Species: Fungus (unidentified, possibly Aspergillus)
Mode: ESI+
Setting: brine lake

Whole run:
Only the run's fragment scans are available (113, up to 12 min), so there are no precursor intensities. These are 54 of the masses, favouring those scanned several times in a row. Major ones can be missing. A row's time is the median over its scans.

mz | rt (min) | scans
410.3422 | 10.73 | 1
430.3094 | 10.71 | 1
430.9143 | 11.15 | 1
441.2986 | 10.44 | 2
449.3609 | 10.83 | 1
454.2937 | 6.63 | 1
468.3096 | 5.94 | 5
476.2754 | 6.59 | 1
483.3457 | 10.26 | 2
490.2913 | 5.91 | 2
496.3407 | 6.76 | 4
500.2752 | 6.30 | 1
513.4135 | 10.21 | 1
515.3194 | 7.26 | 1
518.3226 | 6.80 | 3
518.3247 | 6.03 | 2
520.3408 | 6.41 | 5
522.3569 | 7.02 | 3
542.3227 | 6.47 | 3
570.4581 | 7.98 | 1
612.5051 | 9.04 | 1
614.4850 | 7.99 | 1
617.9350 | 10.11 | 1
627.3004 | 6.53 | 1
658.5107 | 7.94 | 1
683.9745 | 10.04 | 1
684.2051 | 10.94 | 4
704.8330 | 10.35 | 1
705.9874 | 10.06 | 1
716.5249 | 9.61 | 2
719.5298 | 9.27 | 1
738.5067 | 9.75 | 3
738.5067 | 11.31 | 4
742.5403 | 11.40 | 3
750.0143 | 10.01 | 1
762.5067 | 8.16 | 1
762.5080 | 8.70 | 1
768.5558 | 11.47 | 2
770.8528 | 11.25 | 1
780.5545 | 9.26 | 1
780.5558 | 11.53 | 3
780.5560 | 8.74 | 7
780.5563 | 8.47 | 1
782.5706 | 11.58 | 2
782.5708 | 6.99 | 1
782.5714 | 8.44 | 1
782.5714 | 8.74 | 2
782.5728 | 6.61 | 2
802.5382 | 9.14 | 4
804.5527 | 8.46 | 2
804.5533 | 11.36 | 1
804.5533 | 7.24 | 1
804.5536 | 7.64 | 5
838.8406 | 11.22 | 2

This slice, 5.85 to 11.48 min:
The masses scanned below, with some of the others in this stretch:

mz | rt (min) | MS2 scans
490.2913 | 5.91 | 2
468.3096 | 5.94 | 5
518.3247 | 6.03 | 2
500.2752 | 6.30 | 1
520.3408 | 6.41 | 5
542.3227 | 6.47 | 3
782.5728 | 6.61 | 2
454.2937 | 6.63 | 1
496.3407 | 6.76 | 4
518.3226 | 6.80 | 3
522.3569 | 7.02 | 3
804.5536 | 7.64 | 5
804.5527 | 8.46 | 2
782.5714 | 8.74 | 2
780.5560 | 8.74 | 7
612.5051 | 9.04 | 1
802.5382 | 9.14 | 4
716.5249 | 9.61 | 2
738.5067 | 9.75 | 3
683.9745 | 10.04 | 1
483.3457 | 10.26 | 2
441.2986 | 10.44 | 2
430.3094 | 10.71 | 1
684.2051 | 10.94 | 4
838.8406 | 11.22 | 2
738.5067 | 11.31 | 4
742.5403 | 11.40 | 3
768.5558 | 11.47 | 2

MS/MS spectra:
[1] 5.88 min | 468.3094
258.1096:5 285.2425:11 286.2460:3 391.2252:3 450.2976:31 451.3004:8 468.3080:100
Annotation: Composition C22H47NO7P+; not identified further.

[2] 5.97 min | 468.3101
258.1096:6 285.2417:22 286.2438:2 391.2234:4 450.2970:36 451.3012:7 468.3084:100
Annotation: Composition C22H47NO7P+; not identified further.

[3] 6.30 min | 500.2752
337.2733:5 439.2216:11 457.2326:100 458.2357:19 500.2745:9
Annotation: Lipid LPE 18:2 (C23H44NO7P, [M+Na]+); chains and positions are not fixed.

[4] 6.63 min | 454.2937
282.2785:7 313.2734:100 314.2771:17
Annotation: Composition C21H45NO7P+; not identified further.

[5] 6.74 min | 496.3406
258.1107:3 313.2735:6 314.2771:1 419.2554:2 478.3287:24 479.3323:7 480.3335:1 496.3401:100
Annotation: Composition C24H51NO7P+; not identified further.

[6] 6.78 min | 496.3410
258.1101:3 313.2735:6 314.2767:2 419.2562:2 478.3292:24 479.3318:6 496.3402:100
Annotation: Composition C24H51NO7P+; not identified further.

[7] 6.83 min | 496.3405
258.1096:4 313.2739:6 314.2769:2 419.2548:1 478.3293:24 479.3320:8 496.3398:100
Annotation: Composition C24H51NO7P+; not identified further.

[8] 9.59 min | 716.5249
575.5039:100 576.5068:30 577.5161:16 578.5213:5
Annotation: Composition C39H75NO8P+; not identified further.

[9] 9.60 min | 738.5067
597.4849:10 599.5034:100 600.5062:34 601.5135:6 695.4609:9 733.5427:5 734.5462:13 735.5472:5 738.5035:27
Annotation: Lipid PE 34:2 (C39H74NO8P, [M+Na]+); chains and positions are not fixed. This ion alone may not settle the call.

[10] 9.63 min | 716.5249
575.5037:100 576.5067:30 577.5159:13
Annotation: Composition C39H75NO8P+; not identified further. Likely class: Glycerophospholipids.

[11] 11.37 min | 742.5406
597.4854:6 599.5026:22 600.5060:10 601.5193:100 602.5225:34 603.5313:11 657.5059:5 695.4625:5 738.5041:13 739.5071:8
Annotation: Composition C41H77NO8P+; not identified further.

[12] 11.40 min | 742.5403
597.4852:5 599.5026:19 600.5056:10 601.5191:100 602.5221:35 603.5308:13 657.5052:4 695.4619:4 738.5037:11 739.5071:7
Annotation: Composition C41H77NO8P+; not identified further.

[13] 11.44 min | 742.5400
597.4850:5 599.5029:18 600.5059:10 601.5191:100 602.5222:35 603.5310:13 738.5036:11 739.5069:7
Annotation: Composition C41H77NO8P+; not identified further.

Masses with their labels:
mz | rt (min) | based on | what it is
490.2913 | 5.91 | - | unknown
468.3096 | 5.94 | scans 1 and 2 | C22H47NO7P+
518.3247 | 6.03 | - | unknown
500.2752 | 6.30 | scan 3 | LPE 18:2, C23H44NO7P [M+Na]+
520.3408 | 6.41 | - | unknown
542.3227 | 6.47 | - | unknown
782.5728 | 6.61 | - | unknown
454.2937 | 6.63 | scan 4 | C21H45NO7P+
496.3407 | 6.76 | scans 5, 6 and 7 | C24H51NO7P+
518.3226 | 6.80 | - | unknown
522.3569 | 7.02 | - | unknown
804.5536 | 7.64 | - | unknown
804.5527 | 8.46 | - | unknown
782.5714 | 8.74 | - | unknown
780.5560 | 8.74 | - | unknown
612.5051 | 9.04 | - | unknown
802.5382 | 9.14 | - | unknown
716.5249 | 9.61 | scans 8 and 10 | C39H75NO8P+
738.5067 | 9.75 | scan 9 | likely PE 34:2, C39H74NO8P [M+Na]+
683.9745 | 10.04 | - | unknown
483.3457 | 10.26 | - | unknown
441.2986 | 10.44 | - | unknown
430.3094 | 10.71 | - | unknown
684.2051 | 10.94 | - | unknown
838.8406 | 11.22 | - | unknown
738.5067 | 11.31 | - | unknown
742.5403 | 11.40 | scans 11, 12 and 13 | C41H77NO8P+
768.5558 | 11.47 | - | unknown